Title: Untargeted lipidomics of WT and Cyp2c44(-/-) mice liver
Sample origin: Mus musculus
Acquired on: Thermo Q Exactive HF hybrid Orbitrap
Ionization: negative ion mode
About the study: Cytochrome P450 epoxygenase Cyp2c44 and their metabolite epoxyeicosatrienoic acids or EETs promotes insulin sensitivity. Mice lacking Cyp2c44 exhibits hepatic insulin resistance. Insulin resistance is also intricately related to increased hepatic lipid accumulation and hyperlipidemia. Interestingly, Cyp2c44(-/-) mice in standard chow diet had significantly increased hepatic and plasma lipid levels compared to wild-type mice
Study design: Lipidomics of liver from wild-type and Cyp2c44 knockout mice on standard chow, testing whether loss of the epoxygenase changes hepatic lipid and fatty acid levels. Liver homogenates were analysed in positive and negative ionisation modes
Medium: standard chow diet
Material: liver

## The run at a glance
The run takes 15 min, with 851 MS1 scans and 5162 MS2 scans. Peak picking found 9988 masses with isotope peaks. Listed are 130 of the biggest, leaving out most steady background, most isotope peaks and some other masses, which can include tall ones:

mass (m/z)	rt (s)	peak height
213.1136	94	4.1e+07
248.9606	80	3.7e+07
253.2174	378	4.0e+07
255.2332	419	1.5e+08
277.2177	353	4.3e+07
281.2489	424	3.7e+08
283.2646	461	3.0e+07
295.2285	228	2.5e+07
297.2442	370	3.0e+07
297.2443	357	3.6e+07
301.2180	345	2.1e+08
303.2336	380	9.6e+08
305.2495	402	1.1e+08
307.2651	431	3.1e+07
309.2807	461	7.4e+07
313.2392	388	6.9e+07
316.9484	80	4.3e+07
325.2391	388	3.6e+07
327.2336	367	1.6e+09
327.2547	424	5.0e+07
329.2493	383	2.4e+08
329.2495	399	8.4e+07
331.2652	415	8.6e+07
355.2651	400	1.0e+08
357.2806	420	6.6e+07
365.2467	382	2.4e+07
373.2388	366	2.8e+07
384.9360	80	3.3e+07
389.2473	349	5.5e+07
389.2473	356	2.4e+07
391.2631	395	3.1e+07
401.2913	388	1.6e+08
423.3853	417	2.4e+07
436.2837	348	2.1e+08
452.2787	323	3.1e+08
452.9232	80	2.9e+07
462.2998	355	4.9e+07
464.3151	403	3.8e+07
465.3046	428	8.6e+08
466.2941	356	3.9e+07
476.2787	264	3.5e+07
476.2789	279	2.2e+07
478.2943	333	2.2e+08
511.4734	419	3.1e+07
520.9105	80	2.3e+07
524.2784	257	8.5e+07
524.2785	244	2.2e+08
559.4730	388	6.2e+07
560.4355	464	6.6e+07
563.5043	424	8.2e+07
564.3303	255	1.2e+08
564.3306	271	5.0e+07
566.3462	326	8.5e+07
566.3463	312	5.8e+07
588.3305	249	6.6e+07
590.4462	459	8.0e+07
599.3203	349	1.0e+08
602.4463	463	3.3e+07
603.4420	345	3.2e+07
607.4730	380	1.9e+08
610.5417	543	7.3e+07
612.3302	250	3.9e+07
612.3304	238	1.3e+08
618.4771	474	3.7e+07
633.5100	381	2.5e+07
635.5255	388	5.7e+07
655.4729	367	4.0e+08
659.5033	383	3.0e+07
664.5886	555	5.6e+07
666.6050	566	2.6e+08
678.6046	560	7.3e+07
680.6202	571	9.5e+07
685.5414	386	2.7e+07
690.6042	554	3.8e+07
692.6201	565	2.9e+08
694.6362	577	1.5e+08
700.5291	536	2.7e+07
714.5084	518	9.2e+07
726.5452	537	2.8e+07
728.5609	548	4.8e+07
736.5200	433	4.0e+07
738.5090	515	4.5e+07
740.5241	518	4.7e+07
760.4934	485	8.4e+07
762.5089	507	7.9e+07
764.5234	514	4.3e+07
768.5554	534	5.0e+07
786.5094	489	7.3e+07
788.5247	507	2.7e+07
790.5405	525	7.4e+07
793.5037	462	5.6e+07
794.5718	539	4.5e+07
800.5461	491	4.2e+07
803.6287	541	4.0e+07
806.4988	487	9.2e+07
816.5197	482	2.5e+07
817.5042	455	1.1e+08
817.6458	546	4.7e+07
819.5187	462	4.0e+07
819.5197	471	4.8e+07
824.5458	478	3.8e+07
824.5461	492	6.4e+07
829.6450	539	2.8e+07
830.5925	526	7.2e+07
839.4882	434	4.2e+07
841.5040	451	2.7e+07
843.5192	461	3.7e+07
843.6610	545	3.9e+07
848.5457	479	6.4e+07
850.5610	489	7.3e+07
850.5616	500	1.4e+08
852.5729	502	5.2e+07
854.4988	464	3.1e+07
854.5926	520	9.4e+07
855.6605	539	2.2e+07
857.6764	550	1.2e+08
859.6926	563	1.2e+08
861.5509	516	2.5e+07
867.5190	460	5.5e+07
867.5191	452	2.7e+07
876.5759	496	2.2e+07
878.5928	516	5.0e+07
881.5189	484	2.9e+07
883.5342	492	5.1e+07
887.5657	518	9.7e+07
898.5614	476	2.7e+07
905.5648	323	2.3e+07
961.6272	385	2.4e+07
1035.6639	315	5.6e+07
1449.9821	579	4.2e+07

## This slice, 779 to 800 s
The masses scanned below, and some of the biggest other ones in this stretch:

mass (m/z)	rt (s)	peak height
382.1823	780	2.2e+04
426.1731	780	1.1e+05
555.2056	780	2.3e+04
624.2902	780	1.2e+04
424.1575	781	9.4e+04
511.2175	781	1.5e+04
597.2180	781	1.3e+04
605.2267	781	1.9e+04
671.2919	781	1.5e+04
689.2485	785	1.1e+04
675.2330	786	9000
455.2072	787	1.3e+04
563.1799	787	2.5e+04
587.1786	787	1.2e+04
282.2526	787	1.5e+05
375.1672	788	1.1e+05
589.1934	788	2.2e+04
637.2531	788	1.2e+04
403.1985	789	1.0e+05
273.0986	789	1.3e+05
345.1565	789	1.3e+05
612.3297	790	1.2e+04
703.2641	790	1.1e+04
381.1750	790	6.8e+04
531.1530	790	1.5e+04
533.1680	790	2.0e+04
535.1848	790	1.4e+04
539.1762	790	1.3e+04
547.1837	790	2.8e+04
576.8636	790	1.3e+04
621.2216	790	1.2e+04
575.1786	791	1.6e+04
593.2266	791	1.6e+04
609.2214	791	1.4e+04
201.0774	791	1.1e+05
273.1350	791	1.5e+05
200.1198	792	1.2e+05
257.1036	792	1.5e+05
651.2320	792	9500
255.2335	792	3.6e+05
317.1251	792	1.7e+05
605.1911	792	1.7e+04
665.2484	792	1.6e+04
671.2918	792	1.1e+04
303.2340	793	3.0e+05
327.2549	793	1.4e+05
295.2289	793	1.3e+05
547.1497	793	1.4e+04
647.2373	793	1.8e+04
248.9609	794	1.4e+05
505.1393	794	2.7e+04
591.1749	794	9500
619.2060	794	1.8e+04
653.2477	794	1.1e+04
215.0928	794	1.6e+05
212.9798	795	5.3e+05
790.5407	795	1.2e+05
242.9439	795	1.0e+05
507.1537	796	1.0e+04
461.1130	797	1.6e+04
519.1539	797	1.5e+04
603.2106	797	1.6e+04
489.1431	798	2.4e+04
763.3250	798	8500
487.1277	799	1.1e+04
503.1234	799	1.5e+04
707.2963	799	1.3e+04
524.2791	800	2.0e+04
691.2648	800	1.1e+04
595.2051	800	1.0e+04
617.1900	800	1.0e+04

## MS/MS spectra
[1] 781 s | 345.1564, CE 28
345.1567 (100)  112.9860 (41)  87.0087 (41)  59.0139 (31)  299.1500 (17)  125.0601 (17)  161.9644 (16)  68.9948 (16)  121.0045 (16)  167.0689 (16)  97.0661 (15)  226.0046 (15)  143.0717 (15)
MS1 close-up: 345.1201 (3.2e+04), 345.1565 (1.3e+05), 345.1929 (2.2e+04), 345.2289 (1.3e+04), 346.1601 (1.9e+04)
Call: Best ion formula, uncertain: C16H25O8-. A better scan would help confirm this.
Peak formulas, by exact mass:
- 345.1567 = precursor
- 299.1500 = C15H23O6- loss of CH2O2
- 143.0717 = C7H11O3-
- 125.0601 = C7H9O2-
- 97.0661 = C6H9O-
- 87.0087 = C3H3O3-
- 59.0139 = C2H3O2-

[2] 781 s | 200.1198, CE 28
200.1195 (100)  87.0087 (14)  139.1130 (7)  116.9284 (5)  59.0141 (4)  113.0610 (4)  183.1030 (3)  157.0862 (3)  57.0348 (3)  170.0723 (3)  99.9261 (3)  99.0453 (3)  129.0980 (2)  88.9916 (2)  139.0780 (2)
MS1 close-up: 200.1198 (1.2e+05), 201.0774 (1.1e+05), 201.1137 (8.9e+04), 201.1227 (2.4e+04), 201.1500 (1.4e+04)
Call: Fragments with one fitting formula: 170.0723 C10H8N3-, 139.1130 C9H15O-.

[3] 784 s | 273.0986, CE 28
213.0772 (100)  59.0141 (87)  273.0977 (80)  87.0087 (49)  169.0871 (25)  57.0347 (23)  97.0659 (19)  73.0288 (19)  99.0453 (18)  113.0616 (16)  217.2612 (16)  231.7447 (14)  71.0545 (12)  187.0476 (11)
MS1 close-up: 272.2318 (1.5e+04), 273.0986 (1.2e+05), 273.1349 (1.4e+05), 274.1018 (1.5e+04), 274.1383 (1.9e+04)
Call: Composition C12H17O7-; not identified further.
Peak formulas, by exact mass:
- 273.0977 = precursor
- 213.0772 = C10H13O5- loss of C2H4O2
- 169.0871 = C9H13O3-
- 113.0616 = C6H9O2-
- 99.0453 = C5H7O2-
- 97.0659 = C6H9O-
- 87.0087 = C3H3O3-
- 73.0288 = C3H5O2-
- 59.0141 = C2H3O2-
- 57.0347 = C3H5O-

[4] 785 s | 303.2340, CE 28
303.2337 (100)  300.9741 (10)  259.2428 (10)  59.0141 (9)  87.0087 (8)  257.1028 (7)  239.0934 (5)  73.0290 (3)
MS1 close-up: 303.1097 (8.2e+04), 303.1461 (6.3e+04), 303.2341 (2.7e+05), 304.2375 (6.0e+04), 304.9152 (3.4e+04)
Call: Best ion formula, uncertain: C20H31O2-. A better scan would help confirm this.

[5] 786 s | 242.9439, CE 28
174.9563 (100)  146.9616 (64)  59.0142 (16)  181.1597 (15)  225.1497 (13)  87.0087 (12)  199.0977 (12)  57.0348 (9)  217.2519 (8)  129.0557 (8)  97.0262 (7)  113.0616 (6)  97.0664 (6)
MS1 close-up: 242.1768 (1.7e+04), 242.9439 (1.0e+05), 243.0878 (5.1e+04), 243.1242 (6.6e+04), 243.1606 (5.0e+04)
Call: Fragments with one fitting formula: 87.0087 C3H3O3-, 59.0142 C2H3O2-. The spectrum may be mixed.

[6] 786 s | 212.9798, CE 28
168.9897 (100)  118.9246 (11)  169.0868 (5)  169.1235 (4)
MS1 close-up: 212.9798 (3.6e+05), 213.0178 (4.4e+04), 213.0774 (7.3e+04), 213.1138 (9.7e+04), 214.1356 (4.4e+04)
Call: Tentatively PFBA, O=C(O)C(F)(F)C(F)(F)C(F)(F)F (C4HF7O2, [M-H]-). Class: Alkyl halides.
Peak formulas, by exact mass:
- 168.9897 = C3F7- loss of CO2
Structure candidates for C4HF7O2 [M-H]-, most likely first:
- 0.57 PFBA, O=C(O)C(F)(F)C(F)(F)C(F)(F)F
- 0.43 something else

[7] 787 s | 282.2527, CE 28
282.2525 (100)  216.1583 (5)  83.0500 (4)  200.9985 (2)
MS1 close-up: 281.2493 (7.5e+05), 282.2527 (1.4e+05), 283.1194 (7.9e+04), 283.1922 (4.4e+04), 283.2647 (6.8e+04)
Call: Best ion formula, uncertain: C18H33O2-. What was isolated is the M+1 isotope of that ion.

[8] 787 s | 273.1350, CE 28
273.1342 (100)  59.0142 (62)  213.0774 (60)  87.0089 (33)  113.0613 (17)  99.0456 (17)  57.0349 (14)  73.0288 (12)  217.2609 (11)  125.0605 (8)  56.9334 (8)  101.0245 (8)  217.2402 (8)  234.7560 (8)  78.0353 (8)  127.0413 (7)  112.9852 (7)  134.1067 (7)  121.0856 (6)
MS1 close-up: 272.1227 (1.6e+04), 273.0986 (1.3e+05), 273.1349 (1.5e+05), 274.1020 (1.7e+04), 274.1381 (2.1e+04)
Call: Composition C13H21O6-; not identified further.
Peak formulas, by exact mass:
- 273.1342 = precursor
- 213.0774 = C10H13O5- loss of C3H8O
- 125.0605 = C7H9O2-
- 113.0613 = C6H9O2-
- 101.0245 = C4H5O3-
- 99.0456 = C5H7O2-
- 87.0089 = C3H3O3-
- 73.0288 = C3H5O2-
- 59.0142 = C2H3O2-
- 57.0349 = C3H5O-

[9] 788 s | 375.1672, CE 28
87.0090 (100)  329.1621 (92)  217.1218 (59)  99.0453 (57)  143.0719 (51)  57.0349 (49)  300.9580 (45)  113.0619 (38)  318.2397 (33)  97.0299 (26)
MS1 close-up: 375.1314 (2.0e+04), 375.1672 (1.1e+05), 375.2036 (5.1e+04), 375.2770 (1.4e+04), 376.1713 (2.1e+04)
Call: Composition C17H27O9-; not identified further. A better scan would help confirm this. The spectrum may be mixed.
Peak formulas, by exact mass:
- 329.1621 = C16H25O7- loss of CH2O2
- 143.0719 = C7H11O3-
- 113.0619 = C6H9O2-
- 99.0453 = C5H7O2-
- 97.0299 = C5H5O2-
- 87.0090 = C3H3O3-
- 57.0349 = C3H5O-

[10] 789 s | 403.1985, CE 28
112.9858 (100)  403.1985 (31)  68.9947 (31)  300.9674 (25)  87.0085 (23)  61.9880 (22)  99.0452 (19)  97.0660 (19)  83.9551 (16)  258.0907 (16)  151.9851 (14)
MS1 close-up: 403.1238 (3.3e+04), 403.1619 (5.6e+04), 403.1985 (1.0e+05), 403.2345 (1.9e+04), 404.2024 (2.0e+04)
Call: Fragments with one fitting formula: 99.0452 C5H7O2-, 97.0660 C6H9O-, 87.0085 C3H3O3-. The spectrum may be mixed.

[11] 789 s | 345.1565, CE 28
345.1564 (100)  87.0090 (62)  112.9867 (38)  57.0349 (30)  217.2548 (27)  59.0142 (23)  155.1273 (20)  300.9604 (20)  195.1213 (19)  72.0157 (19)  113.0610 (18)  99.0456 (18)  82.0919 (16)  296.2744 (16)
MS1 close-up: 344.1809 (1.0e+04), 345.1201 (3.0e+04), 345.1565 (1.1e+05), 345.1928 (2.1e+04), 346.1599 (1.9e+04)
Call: Probably not a sample metabolite as such: magnesium adduct ion, MgC15H28NO4Cl-.

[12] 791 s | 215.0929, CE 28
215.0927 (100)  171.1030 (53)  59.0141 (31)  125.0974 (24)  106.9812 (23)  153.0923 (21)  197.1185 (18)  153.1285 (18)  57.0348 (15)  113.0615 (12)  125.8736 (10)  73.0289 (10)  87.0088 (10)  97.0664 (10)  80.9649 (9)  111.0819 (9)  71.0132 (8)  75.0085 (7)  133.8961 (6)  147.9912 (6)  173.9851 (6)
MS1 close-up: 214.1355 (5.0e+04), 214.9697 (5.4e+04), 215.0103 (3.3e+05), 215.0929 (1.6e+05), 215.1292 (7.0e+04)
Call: Composition C10H15O5-; not identified further.
Peak formulas, by exact mass:
- 215.0927 = precursor
- 171.1030 = C9H15O3- loss of CO2
- 153.0923 = C9H13O2- loss of CH2O3
- 125.0974 = C8H13O- loss of C2H2O4
- 113.0615 = C6H9O2-
- 111.0819 = C7H11O-
- 97.0664 = C6H9O-
- 87.0088 = C3H3O3-
- 75.0085 = C2H3O3-
- 73.0289 = C3H5O2-
- 71.0132 = C3H3O2-
- 59.0141 = C2H3O2-
- 57.0348 = C3H5O-

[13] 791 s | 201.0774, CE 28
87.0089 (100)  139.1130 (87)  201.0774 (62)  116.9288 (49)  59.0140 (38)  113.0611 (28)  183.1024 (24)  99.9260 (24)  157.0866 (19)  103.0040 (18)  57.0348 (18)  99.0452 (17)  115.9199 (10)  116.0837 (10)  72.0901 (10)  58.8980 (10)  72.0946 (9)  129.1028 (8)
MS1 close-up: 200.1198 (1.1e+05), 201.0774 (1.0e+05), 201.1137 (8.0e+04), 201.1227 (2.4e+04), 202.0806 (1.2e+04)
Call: Best ion formula, uncertain: C9H13O5-. The call may need more than this one scan. The spectrum may be mixed.
Peak formulas, by exact mass:
- 201.0774 = precursor
- 157.0866 = C8H13O3- loss of CO2
- 113.0611 = C6H9O2- loss of C3H4O3
- 103.0040 = C3H3O4- loss of C6H10O
- 99.0452 = C5H7O2-
- 87.0089 = C3H3O3-
- 59.0140 = C2H3O2-
- 57.0348 = C3H5O-

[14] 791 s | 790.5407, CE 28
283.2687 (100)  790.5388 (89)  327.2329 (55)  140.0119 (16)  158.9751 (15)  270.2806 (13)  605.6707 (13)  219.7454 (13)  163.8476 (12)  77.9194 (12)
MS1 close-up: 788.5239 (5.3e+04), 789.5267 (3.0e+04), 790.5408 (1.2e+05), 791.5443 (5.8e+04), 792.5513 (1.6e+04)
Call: Composition C45H77NO8P-; not identified further.

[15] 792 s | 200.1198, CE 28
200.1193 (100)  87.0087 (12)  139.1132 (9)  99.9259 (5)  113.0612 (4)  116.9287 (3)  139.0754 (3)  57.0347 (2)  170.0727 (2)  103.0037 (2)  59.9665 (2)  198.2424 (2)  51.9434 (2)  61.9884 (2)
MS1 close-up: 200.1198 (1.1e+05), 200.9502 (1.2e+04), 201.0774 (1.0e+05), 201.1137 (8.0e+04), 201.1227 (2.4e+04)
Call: Fragments with one fitting formula: 170.0727 C10H8N3-, 139.1132 C9H15O-.

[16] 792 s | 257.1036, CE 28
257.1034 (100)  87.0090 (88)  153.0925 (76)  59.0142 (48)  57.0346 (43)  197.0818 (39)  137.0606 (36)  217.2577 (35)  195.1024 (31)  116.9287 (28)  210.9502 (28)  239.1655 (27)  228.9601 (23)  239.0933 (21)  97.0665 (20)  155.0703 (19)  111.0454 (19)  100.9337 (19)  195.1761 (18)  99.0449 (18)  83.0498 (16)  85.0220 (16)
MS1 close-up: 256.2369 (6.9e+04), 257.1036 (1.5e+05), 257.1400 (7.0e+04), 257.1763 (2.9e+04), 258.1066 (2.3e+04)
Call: Composition C12H17O6-; not identified further.
Peak formulas, by exact mass:
- 257.1034 = precursor
- 239.0933 = C12H15O5- loss of H2O
- 197.0818 = C10H13O4- loss of C2H4O2
- 195.1024 = C11H15O3- loss of CH2O3
- 153.0925 = C9H13O2-
- 137.0606 = C8H9O2-
- 111.0454 = C6H7O2-
- 99.0449 = C5H7O2-
- 97.0665 = C6H9O-
- 87.0090 = C3H3O3-
- 83.0498 = C5H7O-
- 59.0142 = C2H3O2-
- 57.0346 = C3H5O-

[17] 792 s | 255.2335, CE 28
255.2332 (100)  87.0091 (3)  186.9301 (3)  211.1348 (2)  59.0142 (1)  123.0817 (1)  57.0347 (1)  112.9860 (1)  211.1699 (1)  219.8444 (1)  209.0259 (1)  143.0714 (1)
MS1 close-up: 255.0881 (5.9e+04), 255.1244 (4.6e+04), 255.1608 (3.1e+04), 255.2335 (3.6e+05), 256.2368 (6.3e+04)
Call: Best ion formula, uncertain: C16H31O2-. Possibly formed in the source.

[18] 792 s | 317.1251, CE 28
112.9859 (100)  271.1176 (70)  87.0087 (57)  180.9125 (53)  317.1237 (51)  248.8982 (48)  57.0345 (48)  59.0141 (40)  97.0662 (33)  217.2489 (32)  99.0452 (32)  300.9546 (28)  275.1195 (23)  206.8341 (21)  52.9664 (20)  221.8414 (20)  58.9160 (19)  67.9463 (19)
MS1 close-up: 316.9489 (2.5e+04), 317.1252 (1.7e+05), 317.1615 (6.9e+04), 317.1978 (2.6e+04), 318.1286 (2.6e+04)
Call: Best ion formula, uncertain: C14H21O8-. The call may need more than this one scan.

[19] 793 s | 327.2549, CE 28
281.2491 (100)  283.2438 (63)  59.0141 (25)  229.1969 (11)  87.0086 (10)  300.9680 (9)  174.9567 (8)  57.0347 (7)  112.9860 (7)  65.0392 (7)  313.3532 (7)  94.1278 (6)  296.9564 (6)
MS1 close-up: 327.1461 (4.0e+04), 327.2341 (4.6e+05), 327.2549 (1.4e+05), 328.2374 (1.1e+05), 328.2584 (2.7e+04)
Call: Composition C19H35O4-; not identified further.
Peak formulas, by exact mass:
- 281.2491 = C18H33O2- loss of CH2O2
- 229.1969 = C17H25-
- 87.0086 = C3H3O3-
- 65.0392 = C5H5-
- 59.0141 = C2H3O2-
- 57.0347 = C3H5O-

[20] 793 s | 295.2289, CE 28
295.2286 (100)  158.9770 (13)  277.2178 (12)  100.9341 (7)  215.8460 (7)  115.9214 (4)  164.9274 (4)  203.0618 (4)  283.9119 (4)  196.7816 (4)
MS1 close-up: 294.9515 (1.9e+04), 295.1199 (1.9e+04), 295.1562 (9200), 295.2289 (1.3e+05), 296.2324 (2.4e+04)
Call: Best ion formula, uncertain: C18H31O3-.

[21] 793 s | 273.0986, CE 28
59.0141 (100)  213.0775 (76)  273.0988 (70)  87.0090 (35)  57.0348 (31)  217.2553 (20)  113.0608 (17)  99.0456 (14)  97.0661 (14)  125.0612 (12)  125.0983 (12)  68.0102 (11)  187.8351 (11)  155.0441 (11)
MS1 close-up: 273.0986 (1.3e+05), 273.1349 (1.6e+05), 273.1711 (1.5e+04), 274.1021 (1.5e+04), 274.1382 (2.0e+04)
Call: Composition C12H17O7-; not identified further.
Peak formulas, by exact mass:
- 273.0988 = precursor
- 213.0775 = C10H13O5- loss of C2H4O2
- 125.0983 = C8H13O-
- 125.0612 = C7H9O2-
- 113.0608 = C6H9O2-
- 99.0456 = C5H7O2-
- 97.0661 = C6H9O-
- 87.0090 = C3H3O3-
- 59.0141 = C2H3O2-
- 57.0348 = C3H5O-

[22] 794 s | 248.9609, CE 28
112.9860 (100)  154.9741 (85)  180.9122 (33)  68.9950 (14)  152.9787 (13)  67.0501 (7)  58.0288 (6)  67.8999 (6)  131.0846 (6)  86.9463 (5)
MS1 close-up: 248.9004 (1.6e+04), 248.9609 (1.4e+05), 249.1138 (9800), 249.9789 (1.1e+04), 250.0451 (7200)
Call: Reads as inorganic or metal-containing ion.

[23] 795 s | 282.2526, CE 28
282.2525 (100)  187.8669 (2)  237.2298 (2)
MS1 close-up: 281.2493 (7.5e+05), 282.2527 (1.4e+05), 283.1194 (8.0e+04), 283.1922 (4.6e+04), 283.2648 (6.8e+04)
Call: Best ion formula, uncertain: C18H33O2-. What was isolated is the M+1 isotope of that ion.

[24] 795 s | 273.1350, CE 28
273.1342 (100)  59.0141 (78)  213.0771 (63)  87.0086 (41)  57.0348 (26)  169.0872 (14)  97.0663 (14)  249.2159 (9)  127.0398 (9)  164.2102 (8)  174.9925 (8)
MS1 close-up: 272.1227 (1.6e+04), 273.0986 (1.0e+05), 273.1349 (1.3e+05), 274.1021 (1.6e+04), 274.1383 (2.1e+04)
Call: Composition C13H21O6-; not identified further.
Peak formulas, by exact mass:
- 273.1342 = precursor
- 213.0771 = C10H13O5- loss of C3H8O
- 169.0872 = C9H13O3-
- 127.0398 = C6H7O3-
- 97.0663 = C6H9O-
- 87.0086 = C3H3O3-
- 59.0141 = C2H3O2-
- 57.0348 = C3H5O-

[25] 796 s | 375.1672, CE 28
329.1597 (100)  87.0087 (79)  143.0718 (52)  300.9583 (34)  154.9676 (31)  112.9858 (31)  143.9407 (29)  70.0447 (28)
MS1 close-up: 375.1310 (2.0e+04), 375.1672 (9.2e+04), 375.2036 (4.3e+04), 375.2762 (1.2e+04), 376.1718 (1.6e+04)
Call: Best ion formula, uncertain: C17H27O9-. A better scan would help confirm this. The spectrum may be mixed.
Peak formulas, by exact mass:
- 329.1597 = C16H25O7- loss of CH2O2
- 143.0718 = C7H11O3-
- 87.0087 = C3H3O3-

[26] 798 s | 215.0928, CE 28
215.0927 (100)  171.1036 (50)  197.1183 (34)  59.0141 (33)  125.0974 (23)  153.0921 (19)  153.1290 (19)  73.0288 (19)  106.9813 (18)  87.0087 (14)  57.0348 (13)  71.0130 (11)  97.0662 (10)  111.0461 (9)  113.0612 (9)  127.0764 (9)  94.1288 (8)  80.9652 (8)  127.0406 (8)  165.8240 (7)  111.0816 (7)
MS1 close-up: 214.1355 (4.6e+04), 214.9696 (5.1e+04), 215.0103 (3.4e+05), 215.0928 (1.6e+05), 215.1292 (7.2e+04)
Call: Composition C10H15O5-; not identified further.
Peak formulas, by exact mass:
- 215.0927 = precursor
- 171.1036 = C9H15O3- loss of CO2
- 153.0921 = C9H13O2- loss of CH2O3
- 127.0764 = C7H11O2- loss of C3H4O3
- 127.0406 = C6H7O3- loss of C4H8O2
- 125.0974 = C8H13O- loss of C2H2O4
- 113.0612 = C6H9O2-
- 111.0816 = C7H11O-
- 111.0461 = C6H7O2-
- 97.0662 = C6H9O-
- 87.0087 = C3H3O3-
- 73.0288 = C3H5O2-
- 71.0130 = C3H3O2-
- 59.0141 = C2H3O2-
- 57.0348 = C3H5O-

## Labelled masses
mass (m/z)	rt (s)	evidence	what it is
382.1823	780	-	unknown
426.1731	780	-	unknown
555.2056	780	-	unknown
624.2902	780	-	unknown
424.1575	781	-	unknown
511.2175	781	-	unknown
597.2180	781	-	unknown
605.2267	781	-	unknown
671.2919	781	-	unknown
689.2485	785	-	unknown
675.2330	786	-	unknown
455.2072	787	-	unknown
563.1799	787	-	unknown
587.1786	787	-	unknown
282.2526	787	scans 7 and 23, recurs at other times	perhaps an isotope peak of C18H33O2- (perhaps background, or a peak's tail)
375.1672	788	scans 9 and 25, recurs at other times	probably C17H27O9- (the spectrum may be mixed) (perhaps background, or a peak's tail)
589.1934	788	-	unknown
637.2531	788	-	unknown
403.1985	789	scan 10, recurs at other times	unknown (perhaps background, or a peak's tail)
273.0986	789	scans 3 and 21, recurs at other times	C12H17O7- (perhaps background, or a peak's tail)
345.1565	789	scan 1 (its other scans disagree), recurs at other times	tentatively C16H25O8- (perhaps background, or a peak's tail)
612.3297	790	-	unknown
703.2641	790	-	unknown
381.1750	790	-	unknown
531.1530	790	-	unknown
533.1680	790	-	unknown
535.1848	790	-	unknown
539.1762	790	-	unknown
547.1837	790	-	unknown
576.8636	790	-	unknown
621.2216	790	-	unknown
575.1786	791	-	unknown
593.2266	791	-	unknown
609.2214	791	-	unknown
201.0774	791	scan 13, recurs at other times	tentatively C9H13O5- (the spectrum may be mixed) (perhaps background, or a peak's tail)
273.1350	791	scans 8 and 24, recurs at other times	C13H21O6- (perhaps background, or a peak's tail)
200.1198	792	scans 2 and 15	unknown
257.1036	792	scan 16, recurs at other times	C12H17O6- (perhaps background, or a peak's tail)
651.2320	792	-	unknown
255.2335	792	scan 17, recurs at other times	tentatively C16H31O2- (perhaps background, or a peak's tail)
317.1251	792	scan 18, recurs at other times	tentatively C14H21O8- (perhaps background, or a peak's tail)
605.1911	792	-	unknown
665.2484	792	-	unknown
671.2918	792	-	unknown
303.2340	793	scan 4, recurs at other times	tentatively C20H31O2- (perhaps background, or a peak's tail)
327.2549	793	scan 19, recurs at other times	C19H35O4- (perhaps background, or a peak's tail)
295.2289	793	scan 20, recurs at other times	tentatively C18H31O3- (perhaps background, or a peak's tail)
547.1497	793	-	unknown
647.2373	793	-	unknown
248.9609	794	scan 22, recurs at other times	probably an inorganic or metal-containing ion (perhaps background, or a peak's tail)
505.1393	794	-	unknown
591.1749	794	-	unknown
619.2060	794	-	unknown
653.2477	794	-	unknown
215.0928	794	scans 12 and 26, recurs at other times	C10H15O5- (perhaps background, or a peak's tail)
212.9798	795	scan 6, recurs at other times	tentatively PFBA, C4HF7O2 [M-H]-, usually a lab contaminant (perhaps background, or a peak's tail)
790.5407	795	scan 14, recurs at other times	probably C45H77NO8P- (perhaps background, or a peak's tail)
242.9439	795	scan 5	unknown
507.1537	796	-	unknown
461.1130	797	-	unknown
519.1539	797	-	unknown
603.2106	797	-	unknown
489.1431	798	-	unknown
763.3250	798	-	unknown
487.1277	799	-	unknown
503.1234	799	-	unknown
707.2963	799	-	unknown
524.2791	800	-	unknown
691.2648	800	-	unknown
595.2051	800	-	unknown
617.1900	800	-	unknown